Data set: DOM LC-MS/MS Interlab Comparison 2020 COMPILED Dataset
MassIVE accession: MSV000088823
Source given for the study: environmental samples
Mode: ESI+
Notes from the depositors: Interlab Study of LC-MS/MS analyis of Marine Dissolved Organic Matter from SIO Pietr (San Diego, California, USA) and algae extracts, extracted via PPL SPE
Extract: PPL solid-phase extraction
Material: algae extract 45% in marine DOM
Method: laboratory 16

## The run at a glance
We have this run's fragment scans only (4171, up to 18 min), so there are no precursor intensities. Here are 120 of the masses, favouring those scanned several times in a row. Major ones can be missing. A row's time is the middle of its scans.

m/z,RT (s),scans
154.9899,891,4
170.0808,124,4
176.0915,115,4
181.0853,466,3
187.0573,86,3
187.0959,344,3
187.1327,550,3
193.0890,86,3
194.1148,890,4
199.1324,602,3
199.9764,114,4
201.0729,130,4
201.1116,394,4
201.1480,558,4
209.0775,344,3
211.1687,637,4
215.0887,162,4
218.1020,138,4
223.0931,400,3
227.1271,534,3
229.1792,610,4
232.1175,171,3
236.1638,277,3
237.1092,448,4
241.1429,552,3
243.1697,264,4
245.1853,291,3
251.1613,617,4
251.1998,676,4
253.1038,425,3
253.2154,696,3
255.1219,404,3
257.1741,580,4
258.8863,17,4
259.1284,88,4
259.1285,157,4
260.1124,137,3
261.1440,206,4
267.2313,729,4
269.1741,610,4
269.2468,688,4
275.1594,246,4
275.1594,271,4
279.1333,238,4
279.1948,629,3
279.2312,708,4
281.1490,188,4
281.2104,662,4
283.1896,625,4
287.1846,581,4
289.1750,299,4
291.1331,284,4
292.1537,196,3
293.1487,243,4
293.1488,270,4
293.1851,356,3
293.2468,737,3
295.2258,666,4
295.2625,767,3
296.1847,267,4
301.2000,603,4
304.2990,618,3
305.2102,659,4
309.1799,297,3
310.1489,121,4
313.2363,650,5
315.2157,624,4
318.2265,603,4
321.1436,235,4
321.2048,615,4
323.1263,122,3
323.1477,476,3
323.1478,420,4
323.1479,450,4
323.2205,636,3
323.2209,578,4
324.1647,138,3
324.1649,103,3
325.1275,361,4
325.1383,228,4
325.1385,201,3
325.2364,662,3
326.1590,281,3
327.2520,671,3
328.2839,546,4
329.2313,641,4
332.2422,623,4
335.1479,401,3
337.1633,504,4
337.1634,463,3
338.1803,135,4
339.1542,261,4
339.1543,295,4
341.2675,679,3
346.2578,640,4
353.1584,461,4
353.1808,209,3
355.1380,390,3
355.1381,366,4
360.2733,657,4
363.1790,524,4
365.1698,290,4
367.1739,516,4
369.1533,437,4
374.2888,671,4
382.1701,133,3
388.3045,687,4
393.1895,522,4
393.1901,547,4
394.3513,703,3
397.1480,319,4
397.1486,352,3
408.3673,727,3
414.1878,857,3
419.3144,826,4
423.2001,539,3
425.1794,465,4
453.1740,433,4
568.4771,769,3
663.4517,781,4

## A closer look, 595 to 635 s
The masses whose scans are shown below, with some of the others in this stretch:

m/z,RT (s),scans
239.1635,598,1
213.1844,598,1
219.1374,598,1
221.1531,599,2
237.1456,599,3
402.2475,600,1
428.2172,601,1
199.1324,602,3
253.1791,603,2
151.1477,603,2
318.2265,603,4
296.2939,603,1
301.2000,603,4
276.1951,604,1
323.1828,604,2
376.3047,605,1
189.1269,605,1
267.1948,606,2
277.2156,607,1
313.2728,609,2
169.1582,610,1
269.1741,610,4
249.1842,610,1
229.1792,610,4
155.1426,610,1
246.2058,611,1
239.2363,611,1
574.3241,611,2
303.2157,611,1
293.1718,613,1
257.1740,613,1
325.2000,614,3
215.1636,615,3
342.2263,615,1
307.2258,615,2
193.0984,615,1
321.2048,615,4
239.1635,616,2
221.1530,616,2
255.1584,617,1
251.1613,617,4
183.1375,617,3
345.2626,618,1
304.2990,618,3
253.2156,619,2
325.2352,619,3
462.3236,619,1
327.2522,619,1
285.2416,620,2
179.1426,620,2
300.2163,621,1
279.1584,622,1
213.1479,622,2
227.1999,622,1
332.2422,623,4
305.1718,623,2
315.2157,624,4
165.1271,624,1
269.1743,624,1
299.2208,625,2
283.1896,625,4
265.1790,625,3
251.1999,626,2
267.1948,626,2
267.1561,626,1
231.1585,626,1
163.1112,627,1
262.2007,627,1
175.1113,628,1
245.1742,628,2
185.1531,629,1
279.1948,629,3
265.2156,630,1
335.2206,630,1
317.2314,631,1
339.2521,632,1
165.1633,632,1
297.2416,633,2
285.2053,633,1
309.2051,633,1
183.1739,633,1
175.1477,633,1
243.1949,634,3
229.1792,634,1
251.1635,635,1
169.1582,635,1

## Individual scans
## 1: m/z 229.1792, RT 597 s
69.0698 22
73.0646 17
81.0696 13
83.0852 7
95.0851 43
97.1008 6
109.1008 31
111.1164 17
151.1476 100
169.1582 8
C13H25O3+; most likely C13H24O3 as [M+H]+. No structure assigned.
Fragment ions:
- m/z 169.1582 C11H21O+ (loss of C2H4O2)
- m/z 151.1476 C11H19+ (loss of C2H6O3)
- m/z 111.1164 C8H15+
- m/z 109.1008 C8H13+
- m/z 97.1008 C7H13+
- m/z 95.0851 C7H11+
- m/z 83.0852 C6H11+
- m/z 81.0696 C6H9+
- m/z 73.0646 C4H9O+
- m/z 69.0698 C5H9+

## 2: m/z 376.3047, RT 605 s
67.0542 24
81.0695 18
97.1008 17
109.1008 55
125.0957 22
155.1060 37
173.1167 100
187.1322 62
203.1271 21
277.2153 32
C20H42NO5+; most likely C20H38O5 as [M+NH4]+. No structure assigned. Likely class: Fatty Acyls.
Fragment ions:
- m/z 277.2153 C18H29O2+
- m/z 203.1271 C10H19O4+
- m/z 187.1322 C10H19O3+
- m/z 173.1167 C9H17O3+
- m/z 155.1060 C9H15O2+
- m/z 125.0957 C8H13O+
- m/z 109.1008 C8H13+
- m/z 97.1008 C7H13+
- m/z 81.0695 C6H9+
- m/z 67.0542 C5H7+

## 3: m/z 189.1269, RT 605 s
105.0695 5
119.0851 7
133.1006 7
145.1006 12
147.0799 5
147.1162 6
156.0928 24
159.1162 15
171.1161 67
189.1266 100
The ion is C13H17O+. May be an in-source fragment.
Fragment ions:
- m/z 189.1266 C13H17O+ (precursor)
- m/z 171.1161 C13H15+ (loss of H2O)
- m/z 159.1162 C12H15+ (loss of CH2O)
- m/z 156.0928 C12H12+•
- m/z 147.1162 C11H15+ (loss of C2H2O)
- m/z 147.0799 C10H11O+ (loss of C3H6)
- m/z 145.1006 C11H13+ (loss of C2H4O)
- m/z 133.1006 C10H13+ (loss of C3H4O)
- m/z 119.0851 C9H11+ (loss of C4H6O)
- m/z 105.0695 C8H9+ (loss of C5H8O)

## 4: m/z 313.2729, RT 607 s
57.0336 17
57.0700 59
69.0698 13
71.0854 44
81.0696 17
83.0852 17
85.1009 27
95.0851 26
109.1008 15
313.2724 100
The ion is C19H37O3+. Likely class: Glycerolipids.
Fragment ions:
- m/z 313.2724 C19H37O3+ (precursor)
- m/z 109.1008 C8H13+
- m/z 95.0851 C7H11+
- m/z 85.1009 C6H13+
- m/z 83.0852 C6H11+
- m/z 81.0696 C6H9+
- m/z 71.0854 C5H11+
- m/z 69.0698 C5H9+
- m/z 57.0700 C4H9+
- m/z 57.0336 C3H5O+

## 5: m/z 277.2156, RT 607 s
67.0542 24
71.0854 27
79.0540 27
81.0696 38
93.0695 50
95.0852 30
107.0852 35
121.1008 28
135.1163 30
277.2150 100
The ion is C18H29O2+.
Fragment ions:
- m/z 277.2150 C18H29O2+ (precursor)
- m/z 135.1163 C10H15+
- m/z 121.1008 C9H13+
- m/z 107.0852 C8H11+
- m/z 95.0852 C7H11+
- m/z 93.0695 C7H9+
- m/z 81.0696 C6H9+
- m/z 79.0540 C6H7+
- m/z 71.0854 C5H11+
- m/z 67.0542 C5H7+

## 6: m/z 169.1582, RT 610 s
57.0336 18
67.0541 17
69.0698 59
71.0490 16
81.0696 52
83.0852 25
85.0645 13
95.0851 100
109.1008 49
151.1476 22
The ion is C11H21O+.
Fragment ions:
- m/z 151.1476 C11H19+ (loss of H2O)
- m/z 109.1008 C8H13+ (loss of C3H8O)
- m/z 95.0851 C7H11+ (loss of C4H10O)
- m/z 85.0645 C5H9O+ (loss of C6H12)
- m/z 83.0852 C6H11+ (loss of C5H10O)
- m/z 81.0696 C6H9+ (loss of C5H12O)
- m/z 71.0490 C4H7O+ (loss of C7H14)
- m/z 69.0698 C5H9+
- m/z 67.0541 C5H7+
- m/z 57.0336 C3H5O+

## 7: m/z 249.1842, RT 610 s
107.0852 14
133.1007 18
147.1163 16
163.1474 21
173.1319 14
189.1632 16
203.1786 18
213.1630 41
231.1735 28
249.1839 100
The ion is C16H25O2+. May be an in-source fragment.
Fragment ions:
- m/z 249.1839 C16H25O2+ (precursor)
- m/z 231.1735 C16H23O+ (loss of H2O)
- m/z 213.1630 C16H21+ (loss of 2 H2O)
- m/z 203.1786 C15H23+ (loss of CH2O2)
- m/z 189.1632 C14H21+ (loss of C2H4O2)
- m/z 173.1319 C13H17+ (loss of C3H8O2)
- m/z 163.1474 C12H19+ (loss of C4H6O2)
- m/z 147.1163 C11H15+
- m/z 133.1007 C10H13+
- m/z 107.0852 C8H11+

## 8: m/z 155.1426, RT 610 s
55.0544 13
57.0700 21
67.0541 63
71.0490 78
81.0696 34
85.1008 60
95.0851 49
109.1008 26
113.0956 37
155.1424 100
The ion is C10H19O+. May be an in-source fragment.
Fragment ions:
- m/z 155.1424 C10H19O+ (precursor)
- m/z 113.0956 C7H13O+ (loss of C3H6)
- m/z 109.1008 C8H13+ (loss of C2H6O)
- m/z 95.0851 C7H11+ (loss of C3H8O)
- m/z 85.1008 C6H13+ (loss of C4H6O)
- m/z 81.0696 C6H9+ (loss of C4H10O)
- m/z 71.0490 C4H7O+ (loss of C6H12)
- m/z 67.0541 C5H7+ (loss of C5H12O)
- m/z 57.0700 C4H9+ (loss of C6H10O)
- m/z 55.0544 C4H7+

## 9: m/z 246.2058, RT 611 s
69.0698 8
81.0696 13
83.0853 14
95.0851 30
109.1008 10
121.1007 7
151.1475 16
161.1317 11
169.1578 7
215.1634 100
This mass peaks at the same time as that of scan 1, and the two masses fit one molecule, C13H24O3, as [M+H]+ there and [M+NH4]+ here. So this ion is probably C13H28NO3+.
Fragment ions:
- m/z 215.1634 C12H23O3+ (loss of CH5N)
- m/z 169.1578 C11H21O+ (loss of C2H7NO2)
- m/z 161.1317 C12H17+
- m/z 151.1475 C11H19+
- m/z 121.1007 C9H13+
- m/z 109.1008 C8H13+
- m/z 95.0851 C7H11+
- m/z 83.0853 C6H11+
- m/z 81.0696 C6H9+
- m/z 69.0698 C5H9+

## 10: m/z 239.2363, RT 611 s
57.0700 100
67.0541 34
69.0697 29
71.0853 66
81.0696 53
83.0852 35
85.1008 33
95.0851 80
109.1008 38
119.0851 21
The ion is C16H31O+.
Fragment ions:
- m/z 109.1008 C8H13+
- m/z 95.0851 C7H11+
- m/z 85.1008 C6H13+
- m/z 83.0852 C6H11+
- m/z 81.0696 C6H9+
- m/z 71.0853 C5H11+
- m/z 69.0697 C5H9+
- m/z 67.0541 C5H7+
- m/z 57.0700 C4H9+

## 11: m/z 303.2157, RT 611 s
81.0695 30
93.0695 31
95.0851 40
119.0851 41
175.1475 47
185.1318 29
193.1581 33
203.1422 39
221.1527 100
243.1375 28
C16H31O5+; most likely C16H30O5 as [M+H]+. No structure assigned.
Fragment ions:
- m/z 221.1527 C14H21O2+
- m/z 203.1422 C14H19O+
- m/z 193.1581 C13H21O+
- m/z 185.1318 C14H17+
- m/z 175.1475 C13H19+
- m/z 119.0851 C9H11+
- m/z 95.0851 C7H11+
- m/z 93.0695 C7H9+
- m/z 81.0695 C6H9+

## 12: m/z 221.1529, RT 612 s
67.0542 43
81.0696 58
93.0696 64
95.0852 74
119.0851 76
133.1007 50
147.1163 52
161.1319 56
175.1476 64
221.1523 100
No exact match. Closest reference: 1-methyl-4-(6-methylhept-5-en-2-yl)-2,3-dioxabicyclo[2.2.2]oct-5-ene, CC(C)=CCCC(C)C12C=CC(C)(CC1)OO2 ([M+H-H2O]+ 219.1743), shifted by +1.9793 (+O -CH2). That gives C14H21O2+. The formula is firmer than the structure.
Fragment ions:
- m/z 221.1523 C14H21O2+ (precursor)
- m/z 175.1476 C13H19+ (loss of CH2O2)
- m/z 161.1319 C12H17+ (loss of C2H4O2)
- m/z 147.1163 C11H15+ (loss of C3H6O2)
- m/z 133.1007 C10H13+ (loss of C4H8O2)
- m/z 119.0851 C9H11+
- m/z 95.0852 C7H11+
- m/z 93.0696 C7H9+
- m/z 81.0696 C6H9+
- m/z 67.0542 C5H7+

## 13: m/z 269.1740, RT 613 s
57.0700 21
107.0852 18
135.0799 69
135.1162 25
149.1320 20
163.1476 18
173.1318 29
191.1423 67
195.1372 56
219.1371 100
The ion is C15H25O4+.
Fragment ions:
- m/z 219.1371 C14H19O2+
- m/z 195.1372 C12H19O2+ (loss of C3H6O2)
- m/z 191.1423 C13H19O+ (loss of C2H6O3)
- m/z 173.1318 C13H17+
- m/z 163.1476 C12H19+
- m/z 149.1320 C11H17+
- m/z 135.1162 C10H15+
- m/z 135.0799 C9H11O+
- m/z 107.0852 C8H11+
- m/z 57.0700 C4H9+

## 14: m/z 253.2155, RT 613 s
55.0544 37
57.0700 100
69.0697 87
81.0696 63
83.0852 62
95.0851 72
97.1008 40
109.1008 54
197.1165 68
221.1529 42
The ion is C16H29O2+. Likely class: Fatty Acyls.
Fragment ions:
- m/z 109.1008 C8H13+
- m/z 97.1008 C7H13+
- m/z 95.0851 C7H11+
- m/z 83.0852 C6H11+
- m/z 81.0696 C6H9+
- m/z 69.0697 C5H9+
- m/z 57.0700 C4H9+
- m/z 55.0544 C4H7+

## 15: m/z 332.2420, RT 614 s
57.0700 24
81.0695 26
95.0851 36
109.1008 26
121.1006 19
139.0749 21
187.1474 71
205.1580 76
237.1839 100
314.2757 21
C17H34NO5+; most likely C17H30O5 as [M+NH4]+. No structure assigned.
Fragment ions:
- m/z 237.1839 C15H25O2+
- m/z 205.1580 C14H21O+
- m/z 187.1474 C14H19+
- m/z 139.0749 C8H11O2+
- m/z 121.1006 C9H13+
- m/z 109.1008 C8H13+
- m/z 95.0851 C7H11+
- m/z 81.0695 C6H9+
- m/z 57.0700 C4H9+

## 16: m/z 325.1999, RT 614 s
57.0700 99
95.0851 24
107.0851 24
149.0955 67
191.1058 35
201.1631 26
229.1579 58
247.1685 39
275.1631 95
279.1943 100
The ion is C18H29O5+.
Fragment ions:
- m/z 279.1943 C17H27O3+ (loss of CH2O2)
- m/z 275.1631 C17H23O3+
- m/z 247.1685 C16H23O2+ (loss of C2H6O3)
- m/z 229.1579 C16H21O+
- m/z 201.1631 C15H21+
- m/z 191.1058 C12H15O2+
- m/z 149.0955 C10H13O+
- m/z 107.0851 C8H11+
- m/z 95.0851 C7H11+
- m/z 57.0700 C4H9+

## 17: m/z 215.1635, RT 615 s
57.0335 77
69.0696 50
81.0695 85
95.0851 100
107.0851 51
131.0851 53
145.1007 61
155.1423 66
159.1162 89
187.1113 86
The ion is C12H23O3+.
Fragment ions:
- m/z 155.1423 C10H19O+ (loss of C2H4O2)
- m/z 145.1007 C11H13+
- m/z 131.0851 C10H11+
- m/z 107.0851 C8H11+
- m/z 95.0851 C7H11+
- m/z 81.0695 C6H9+
- m/z 69.0696 C5H9+
- m/z 57.0335 C3H5O+

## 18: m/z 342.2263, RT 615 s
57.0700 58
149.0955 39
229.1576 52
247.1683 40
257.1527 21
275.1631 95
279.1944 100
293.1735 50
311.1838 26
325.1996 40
C18H32NO5+; most likely C18H28O5 as [M+NH4]+. No structure assigned.
Fragment ions:
- m/z 325.1996 C18H29O5+ (loss of NH3)
- m/z 311.1838 C17H27O5+ (loss of CH5N)
- m/z 293.1735 C17H25O4+
- m/z 279.1944 C17H27O3+ (loss of CH5NO2)
- m/z 275.1631 C17H23O3+
- m/z 257.1527 C17H21O2+
- m/z 247.1683 C16H23O2+
- m/z 229.1576 C16H21O+
- m/z 149.0955 C10H13O+
- m/z 57.0700 C4H9+

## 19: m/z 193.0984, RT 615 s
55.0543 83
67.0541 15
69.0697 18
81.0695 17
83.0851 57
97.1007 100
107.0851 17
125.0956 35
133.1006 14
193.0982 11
Tentative composition C10H18KO+. This ion alone may not settle the call.
Fragment ions:
- m/z 193.0982 C10H18KO+ (precursor)
- m/z 125.0956 C8H13O+ (loss of C2H5K)
- m/z 107.0851 C8H11+
- m/z 97.1007 C7H13+ (loss of C3H5KO)
- m/z 83.0851 C6H11+
- m/z 81.0695 C6H9+
- m/z 69.0697 C5H9+
- m/z 67.0541 C5H7+
- m/z 55.0543 C4H7+

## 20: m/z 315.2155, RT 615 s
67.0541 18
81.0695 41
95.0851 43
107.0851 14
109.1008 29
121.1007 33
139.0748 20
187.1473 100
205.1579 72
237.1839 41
Comes out with scan 15, and the two masses fit one molecule, C17H30O5, as [M+NH4]+ there and [M+H]+ here. So this ion is probably C17H31O5+.
Fragment ions:
- m/z 237.1839 C15H25O2+ (loss of C2H6O3)
- m/z 205.1579 C14H21O+
- m/z 187.1473 C14H19+
- m/z 139.0748 C8H11O2+
- m/z 121.1007 C9H13+
- m/z 109.1008 C8H13+
- m/z 107.0851 C8H11+
- m/z 95.0851 C7H11+
- m/z 81.0695 C6H9+
- m/z 67.0541 C5H7+

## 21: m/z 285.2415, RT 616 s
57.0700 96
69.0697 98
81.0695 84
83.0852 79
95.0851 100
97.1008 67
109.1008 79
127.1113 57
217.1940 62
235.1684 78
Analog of Methyl 12-hydroxyoctadecanoate (CCCCCCC(O)CCCCCCCCCCC(=O)OC); mass difference -30.0470, -C2H6. Likely C17H32O3, observed as [M+H]+. The formula is firmer than the structure.
Fragment ions:
- m/z 217.1940 C16H25+
- m/z 109.1008 C8H13+
- m/z 97.1008 C7H13+
- m/z 95.0851 C7H11+
- m/z 83.0852 C6H11+
- m/z 81.0695 C6H9+
- m/z 69.0697 C5H9+
- m/z 57.0700 C4H9+

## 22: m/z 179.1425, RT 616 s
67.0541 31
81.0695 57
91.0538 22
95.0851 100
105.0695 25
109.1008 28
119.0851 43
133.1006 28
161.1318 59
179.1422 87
The ion is C12H19O+.
Fragment ions:
- m/z 179.1422 C12H19O+ (precursor)
- m/z 161.1318 C12H17+ (loss of H2O)
- m/z 133.1006 C10H13+ (loss of C2H6O)
- m/z 119.0851 C9H11+ (loss of C3H8O)
- m/z 109.1008 C8H13+ (loss of C4H6O)
- m/z 105.0695 C8H9+ (loss of C4H10O)
- m/z 95.0851 C7H11+ (loss of C5H8O)
- m/z 91.0538 C7H7+ (loss of C5H12O)
- m/z 81.0695 C6H9+ (loss of C6H10O)
- m/z 67.0541 C5H7+

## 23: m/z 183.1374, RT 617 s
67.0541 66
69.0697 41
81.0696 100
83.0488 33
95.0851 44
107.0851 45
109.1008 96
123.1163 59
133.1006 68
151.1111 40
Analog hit: 3-hydroxy-4-decenoic acid | CCCCCC=CC(O)CC(=O)O | [M+H-H2O]+ | delta +14.0157 | +CH2. Ion formula C11H19O2+. Suggests one more CH2 (methylated form or homolog). The scaffold is a hypothesis.
Fragment ions:
- m/z 151.1111 C10H15O+ (loss of CH4O)
- m/z 133.1006 C10H13+
- m/z 123.1163 C9H15+ (loss of C2H4O2)
- m/z 109.1008 C8H13+ (loss of C3H6O2)
- m/z 107.0851 C8H11+ (loss of C3H8O2)
- m/z 95.0851 C7H11+ (loss of C4H8O2)
- m/z 83.0488 C5H7O+
- m/z 81.0696 C6H9+
- m/z 69.0697 C5H9+
- m/z 67.0541 C5H7+

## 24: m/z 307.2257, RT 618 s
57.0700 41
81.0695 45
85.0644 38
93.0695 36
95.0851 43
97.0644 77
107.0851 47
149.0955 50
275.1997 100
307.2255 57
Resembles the [M+H-H2O]+ spectrum of FA 18:3;O2 (m/z 293.2111); the precursor differs by +CH2. That gives C19H31O3+. Suggests one more CH2 (methylated form or homolog). The formula is firmer than the structure.
Fragment ions:
- m/z 307.2255 C19H31O3+ (precursor)
- m/z 275.1997 C18H27O2+ (loss of CH4O)
- m/z 149.0955 C10H13O+
- m/z 107.0851 C8H11+
- m/z 97.0644 C6H9O+
- m/z 95.0851 C7H11+
- m/z 93.0695 C7H9+
- m/z 85.0644 C5H9O+
- m/z 81.0695 C6H9+

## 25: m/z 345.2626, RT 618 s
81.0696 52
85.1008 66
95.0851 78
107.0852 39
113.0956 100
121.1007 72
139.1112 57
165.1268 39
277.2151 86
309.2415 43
A weak lead: FA 18:1;O3 methyl ester, C19H36O5, [M+H]+.
Fragment ions:
- m/z 309.2415 C19H33O3+ (loss of 2 H2O)
- m/z 277.2151 C18H29O2+
- m/z 165.1268 C11H17O+
- m/z 139.1112 C9H15O+
- m/z 121.1007 C9H13+
- m/z 113.0956 C7H13O+
- m/z 107.0852 C8H11+
- m/z 95.0851 C7H11+
- m/z 85.1008 C6H13+
- m/z 81.0696 C6H9+

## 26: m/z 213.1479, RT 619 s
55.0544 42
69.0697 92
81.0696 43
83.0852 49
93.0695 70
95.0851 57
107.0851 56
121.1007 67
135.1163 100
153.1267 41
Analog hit: 12-Hydroxy lauric acid | O=C(O)CCCCCCCCCCCO | [M+H-H2O]+ | delta +13.9793 | +O -H2. Ion formula C12H21O3+. Treat the relationship as a lead only.
Fragment ions:
- m/z 153.1267 C10H17O+ (loss of C2H4O2)
- m/z 135.1163 C10H15+ (loss of C2H6O3)
- m/z 121.1007 C9H13+ (loss of C3H8O3)
- m/z 107.0851 C8H11+
- m/z 95.0851 C7H11+
- m/z 93.0695 C7H9+
- m/z 83.0852 C6H11+
- m/z 81.0696 C6H9+
- m/z 69.0697 C5H9+
- m/z 55.0544 C4H7+

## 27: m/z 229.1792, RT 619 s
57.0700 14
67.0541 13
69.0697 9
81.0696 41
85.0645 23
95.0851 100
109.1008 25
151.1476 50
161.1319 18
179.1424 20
C13H25O3+; most likely C13H24O3 as [M+H]+. No structure assigned.
Fragment ions:
- m/z 179.1424 C12H19O+
- m/z 161.1319 C12H17+
- m/z 151.1476 C11H19+ (loss of C2H6O3)
- m/z 109.1008 C8H13+
- m/z 95.0851 C7H11+
- m/z 85.0645 C5H9O+
- m/z 81.0696 C6H9+
- m/z 69.0697 C5H9+
- m/z 67.0541 C5H7+
- m/z 57.0700 C4H9+

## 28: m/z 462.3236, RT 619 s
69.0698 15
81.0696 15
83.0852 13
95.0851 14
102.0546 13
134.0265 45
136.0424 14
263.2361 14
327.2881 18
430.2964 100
The ion is C24H48NO5S+.
Fragment ions:
- m/z 430.2964 C23H44NO4S+ (loss of CH4O)
- m/z 327.2881 C20H39O3+
- m/z 263.2361 C18H31O+
- m/z 136.0424 C4H10NO2S+
- m/z 134.0265 C4H8NO2S+
- m/z 102.0546 C4H8NO2+
- m/z 95.0851 C7H11+
- m/z 83.0852 C6H11+
- m/z 81.0696 C6H9+
- m/z 69.0698 C5H9+

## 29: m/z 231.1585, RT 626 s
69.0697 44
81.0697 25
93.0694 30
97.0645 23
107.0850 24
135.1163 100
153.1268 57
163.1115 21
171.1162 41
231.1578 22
[M+H]+ of C12H22O4; a weak lead is 11-methoxy-11-oxoundecanoic acid, COC(=O)CCCCCCCCCC(=O)O or something close to it.
Fragment ions:
- m/z 231.1578 C12H23O4+ (precursor)
- m/z 163.1115 C11H15O+
- m/z 153.1268 C10H17O+ (loss of C2H6O3)
- m/z 135.1163 C10H15+
- m/z 107.0850 C8H11+
- m/z 97.0645 C6H9O+
- m/z 93.0694 C7H9+
- m/z 81.0697 C6H9+
- m/z 69.0697 C5H9+
Structure candidates for C12H22O4 [M+H]+, most likely first:
- 11% 11-methoxy-11-oxoundecanoic acid, COC(=O)CCCCCCCCCC(=O)O
- 11% Dodecanedioic acid, O=C(O)CCCCCCCCCCC(=O)O
- 78% something else

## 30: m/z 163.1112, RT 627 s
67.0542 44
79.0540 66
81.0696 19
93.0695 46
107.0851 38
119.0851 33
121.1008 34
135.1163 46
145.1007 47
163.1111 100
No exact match. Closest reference: 3-(2-methylpropyl)-3a,4,5,6-tetrahydro-2-benzofuran-1(3h)-one, CC(C)CC1OC(=O)C2=CCCCC21 ([M+H-H2O]+ 177.1274), shifted by -14.0157 (-CH2). Ion formula C11H15O+. Treat the relationship as a lead only.
Fragment ions:
- m/z 163.1111 C11H15O+ (precursor)
- m/z 145.1007 C11H13+ (loss of H2O)
- m/z 135.1163 C10H15+ (loss of CO)
- m/z 121.1008 C9H13+ (loss of C2H2O)
- m/z 119.0851 C9H11+ (loss of C2H4O)
- m/z 107.0851 C8H11+ (loss of C3H4O)
- m/z 93.0695 C7H9+ (loss of C4H6O)
- m/z 81.0696 C6H9+ (loss of C5H6O)
- m/z 79.0540 C6H7+ (loss of C5H8O)
- m/z 67.0542 C5H7+ (loss of C6H8O)

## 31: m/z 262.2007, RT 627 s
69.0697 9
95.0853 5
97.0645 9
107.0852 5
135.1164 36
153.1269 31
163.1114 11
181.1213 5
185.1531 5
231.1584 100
The ion is C13H28NO4+.
Fragment ions:
- m/z 231.1584 C12H23O4+ (loss of CH5N)
- m/z 185.1531 C11H21O2+ (loss of C2H7NO2)
- m/z 181.1213 C11H17O2+
- m/z 163.1114 C11H15O+
- m/z 153.1269 C10H17O+
- m/z 135.1164 C10H15+
- m/z 107.0852 C8H11+
- m/z 97.0645 C6H9O+
- m/z 95.0853 C7H11+
- m/z 69.0697 C5H9+

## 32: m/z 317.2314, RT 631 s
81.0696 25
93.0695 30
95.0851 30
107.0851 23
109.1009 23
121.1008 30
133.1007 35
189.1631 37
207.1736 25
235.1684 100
C17H33O5+; most likely C17H32O5 as [M+H]+. No structure assigned.
Fragment ions:
- m/z 235.1684 C15H23O2+
- m/z 207.1736 C14H23O+
- m/z 189.1631 C14H21+
- m/z 133.1007 C10H13+
- m/z 121.1008 C9H13+
- m/z 109.1009 C8H13+
- m/z 107.0851 C8H11+
- m/z 95.0851 C7H11+
- m/z 93.0695 C7H9+
- m/z 81.0696 C6H9+

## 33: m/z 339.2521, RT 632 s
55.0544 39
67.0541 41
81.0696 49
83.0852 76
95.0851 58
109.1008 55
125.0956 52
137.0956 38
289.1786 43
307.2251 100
The ion is C20H35O4+.
Fragment ions:
- m/z 307.2251 C19H31O3+ (loss of CH4O)
- m/z 137.0956 C9H13O+
- m/z 125.0956 C8H13O+
- m/z 109.1008 C8H13+
- m/z 95.0851 C7H11+
- m/z 83.0852 C6H11+
- m/z 81.0696 C6H9+
- m/z 67.0541 C5H7+
- m/z 55.0544 C4H7+

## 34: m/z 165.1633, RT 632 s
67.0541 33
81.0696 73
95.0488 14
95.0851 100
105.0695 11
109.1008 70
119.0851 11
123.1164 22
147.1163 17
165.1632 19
The ion is C12H21+.
Fragment ions:
- m/z 165.1632 C12H21+ (precursor)
- m/z 123.1164 C9H15+ (loss of C3H6)
- m/z 109.1008 C8H13+ (loss of C4H8)
- m/z 95.0851 C7H11+ (loss of C5H10)
- m/z 81.0696 C6H9+ (loss of C6H12)
- m/z 67.0541 C5H7+ (loss of C7H14)

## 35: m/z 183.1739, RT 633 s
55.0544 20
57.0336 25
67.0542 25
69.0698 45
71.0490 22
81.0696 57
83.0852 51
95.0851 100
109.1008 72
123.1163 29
C12H23O+; most likely C12H22O as [M+H]+. No structure assigned.
Fragment ions:
- m/z 123.1163 C9H15+ (loss of C3H8O)
- m/z 109.1008 C8H13+ (loss of C4H10O)
- m/z 95.0851 C7H11+ (loss of C5H12O)
- m/z 83.0852 C6H11+
- m/z 81.0696 C6H9+
- m/z 71.0490 C4H7O+
- m/z 69.0698 C5H9+
- m/z 67.0542 C5H7+
- m/z 57.0336 C3H5O+
- m/z 55.0544 C4H7+

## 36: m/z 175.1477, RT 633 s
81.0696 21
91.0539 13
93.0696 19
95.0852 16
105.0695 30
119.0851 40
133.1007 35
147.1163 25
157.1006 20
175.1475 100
The ion is C13H19+. May be an in-source fragment.
Fragment ions:
- m/z 175.1475 C13H19+ (precursor)
- m/z 147.1163 C11H15+ (loss of C2H4)
- m/z 133.1007 C10H13+ (loss of C3H6)
- m/z 119.0851 C9H11+ (loss of C4H8)
- m/z 105.0695 C8H9+ (loss of C5H10)
- m/z 95.0852 C7H11+ (loss of C6H8)
- m/z 93.0696 C7H9+ (loss of C6H10)
- m/z 91.0539 C7H7+ (loss of C6H12)
- m/z 81.0696 C6H9+ (loss of C7H10)

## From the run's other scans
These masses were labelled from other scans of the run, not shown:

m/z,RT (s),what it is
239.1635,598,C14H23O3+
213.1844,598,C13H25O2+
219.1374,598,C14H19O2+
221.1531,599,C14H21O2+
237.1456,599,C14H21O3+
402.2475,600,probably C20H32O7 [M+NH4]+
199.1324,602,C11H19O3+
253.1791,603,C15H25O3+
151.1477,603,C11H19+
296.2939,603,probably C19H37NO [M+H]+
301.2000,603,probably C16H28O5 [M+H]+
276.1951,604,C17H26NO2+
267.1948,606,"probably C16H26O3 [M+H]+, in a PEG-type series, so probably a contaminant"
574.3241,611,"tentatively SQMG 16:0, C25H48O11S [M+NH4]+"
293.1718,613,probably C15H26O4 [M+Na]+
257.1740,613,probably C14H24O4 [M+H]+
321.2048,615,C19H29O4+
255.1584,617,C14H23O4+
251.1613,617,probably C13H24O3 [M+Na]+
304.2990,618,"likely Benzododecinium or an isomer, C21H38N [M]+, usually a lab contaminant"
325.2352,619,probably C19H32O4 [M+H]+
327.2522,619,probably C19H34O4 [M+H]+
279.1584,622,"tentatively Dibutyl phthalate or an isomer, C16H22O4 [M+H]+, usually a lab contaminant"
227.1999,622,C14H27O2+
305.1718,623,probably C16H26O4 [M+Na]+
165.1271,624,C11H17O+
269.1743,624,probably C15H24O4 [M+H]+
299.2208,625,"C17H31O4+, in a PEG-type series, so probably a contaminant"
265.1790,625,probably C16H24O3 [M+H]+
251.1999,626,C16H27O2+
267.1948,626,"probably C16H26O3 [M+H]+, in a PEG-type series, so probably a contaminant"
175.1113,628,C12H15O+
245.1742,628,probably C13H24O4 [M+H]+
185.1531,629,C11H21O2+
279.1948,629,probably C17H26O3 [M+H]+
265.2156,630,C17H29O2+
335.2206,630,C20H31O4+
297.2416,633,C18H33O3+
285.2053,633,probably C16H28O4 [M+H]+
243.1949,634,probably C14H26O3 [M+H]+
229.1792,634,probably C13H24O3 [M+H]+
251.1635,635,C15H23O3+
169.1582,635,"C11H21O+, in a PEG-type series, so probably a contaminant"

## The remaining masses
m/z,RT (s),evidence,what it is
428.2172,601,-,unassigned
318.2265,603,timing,probably [M+NH4]+ of the molecule that gives 301.2000 (C16H28O5)
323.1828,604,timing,probably [M+Na]+ of the molecule that gives 301.2000 (C16H28O5)
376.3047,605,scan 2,probably C20H38O5 [M+NH4]+
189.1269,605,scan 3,C13H17O+
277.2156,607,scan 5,C18H29O2+
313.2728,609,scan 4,C19H37O3+
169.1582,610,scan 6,C11H21O+
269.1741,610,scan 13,C15H25O4+
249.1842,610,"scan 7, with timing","probably [M+H-H2O]+ of the molecule that gives 267.1948 (C16H26O3), in a PEG-type series, so probably a contaminant"
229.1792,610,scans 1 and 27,probably C13H24O3 [M+H]+
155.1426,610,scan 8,C10H19O+
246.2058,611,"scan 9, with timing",probably [M+NH4]+ of the molecule that gives 229.1792 (C13H24O3)
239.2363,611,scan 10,C16H31O+
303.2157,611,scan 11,probably C16H30O5 [M+H]+
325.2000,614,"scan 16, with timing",probably [M+H]+ of the molecule that gives 342.2263 (C18H28O5)
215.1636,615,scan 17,C12H23O3+
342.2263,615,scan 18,probably C18H28O5 [M+NH4]+
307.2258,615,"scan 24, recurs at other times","C19H31O3+ (perhaps background, or a peak's tail)"
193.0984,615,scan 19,tentatively C10H18KO+
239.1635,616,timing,probably [M+H-H2O]+ of the molecule that gives 257.1740 (C14H24O4)
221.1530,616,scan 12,C14H21O2+
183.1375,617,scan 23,C11H19O2+
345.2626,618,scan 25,"tentatively FA 18:1;O3 methyl ester, C19H36O5 [M+H]+, though it lies in a PEG-type series"
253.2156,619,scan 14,C16H29O2+
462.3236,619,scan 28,C24H48NO5S+
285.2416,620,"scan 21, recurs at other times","probably C17H32O3 [M+H]+ (perhaps background, or a peak's tail)"
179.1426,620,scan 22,"C12H19O+, in a PEG-type series, so probably a contaminant"
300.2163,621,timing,probably [M+NH4]+ of the molecule that gives 305.1718 (C16H26O4)
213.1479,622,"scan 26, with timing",probably [M+H-H2O]+ of the molecule that gives 231.1585 (tentatively 11-methoxy-11-oxoundecanoic acid or an isomer)
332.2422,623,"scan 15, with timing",probably [M+NH4]+ of the molecule that gives 315.2157 (C17H30O5)
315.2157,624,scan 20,probably C17H30O5 [M+H]+
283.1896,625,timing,probably [M+H]+ of the molecule that gives 305.1718 (C16H26O4)
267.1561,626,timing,probably [M+Na]+ of the molecule that gives 245.1742 (C13H24O4)
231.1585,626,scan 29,"tentatively 11-methoxy-11-oxoundecanoic acid or an isomer, C12H22O4 [M+H]+"
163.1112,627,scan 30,C11H15O+
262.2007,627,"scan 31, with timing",probably [M+NH4]+ of the molecule that gives 245.1742 (C13H24O4)
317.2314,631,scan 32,probably C17H32O5 [M+H]+
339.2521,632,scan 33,C20H35O4+
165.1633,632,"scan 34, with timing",probably [M+H-H2O]+ of the molecule that gives 183.1739 (C12H22O)
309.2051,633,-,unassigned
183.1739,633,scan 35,probably C12H22O [M+H]+
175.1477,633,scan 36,C13H19+

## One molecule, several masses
- At 603 s, 3 masses probably come from one molecule, C16H28O5: 301.2000 [M+H]+, 323.1828 [M+Na]+ and 318.2265 [M+NH4]+.
- At 606 s, 2 masses probably come from one molecule, C16H26O3, in a PEG-type series, so probably a contaminant: 267.1948 [M+H]+ and 249.1842 [M+H-H2O]+.
- At 610 s, 2 masses probably come from one molecule, C13H24O3: 229.1792 [M+H]+ and 246.2058 [M+NH4]+.
- At 613 s, 2 masses probably come from one molecule, C14H24O4: 257.1740 [M+H]+ and 239.1635 [M+H-H2O]+.
- At 615 s, 2 masses probably come from one molecule, C18H28O5: 342.2263 [M+NH4]+ and 325.2000 [M+H]+.
- At 623 s, 3 masses probably come from one molecule, C16H26O4: 305.1718 [M+Na]+, 283.1896 [M+H]+ and 300.2163 [M+NH4]+.
- At 624 s, 2 masses probably come from one molecule, C17H30O5: 315.2157 [M+H]+ and 332.2422 [M+NH4]+.
- At 626 s, 2 masses probably come from one molecule, tentatively 11-methoxy-11-oxoundecanoic acid or an isomer (C12H22O4): 231.1585 [M+H]+ and 213.1479 [M+H-H2O]+.
- At 628 s, 3 masses probably come from one molecule, C13H24O4: 245.1742 [M+H]+, 267.1561 [M+Na]+ and 262.2007 [M+NH4]+.
- At 633 s, 2 masses probably come from one molecule, C12H22O: 183.1739 [M+H]+ and 165.1633 [M+H-H2O]+.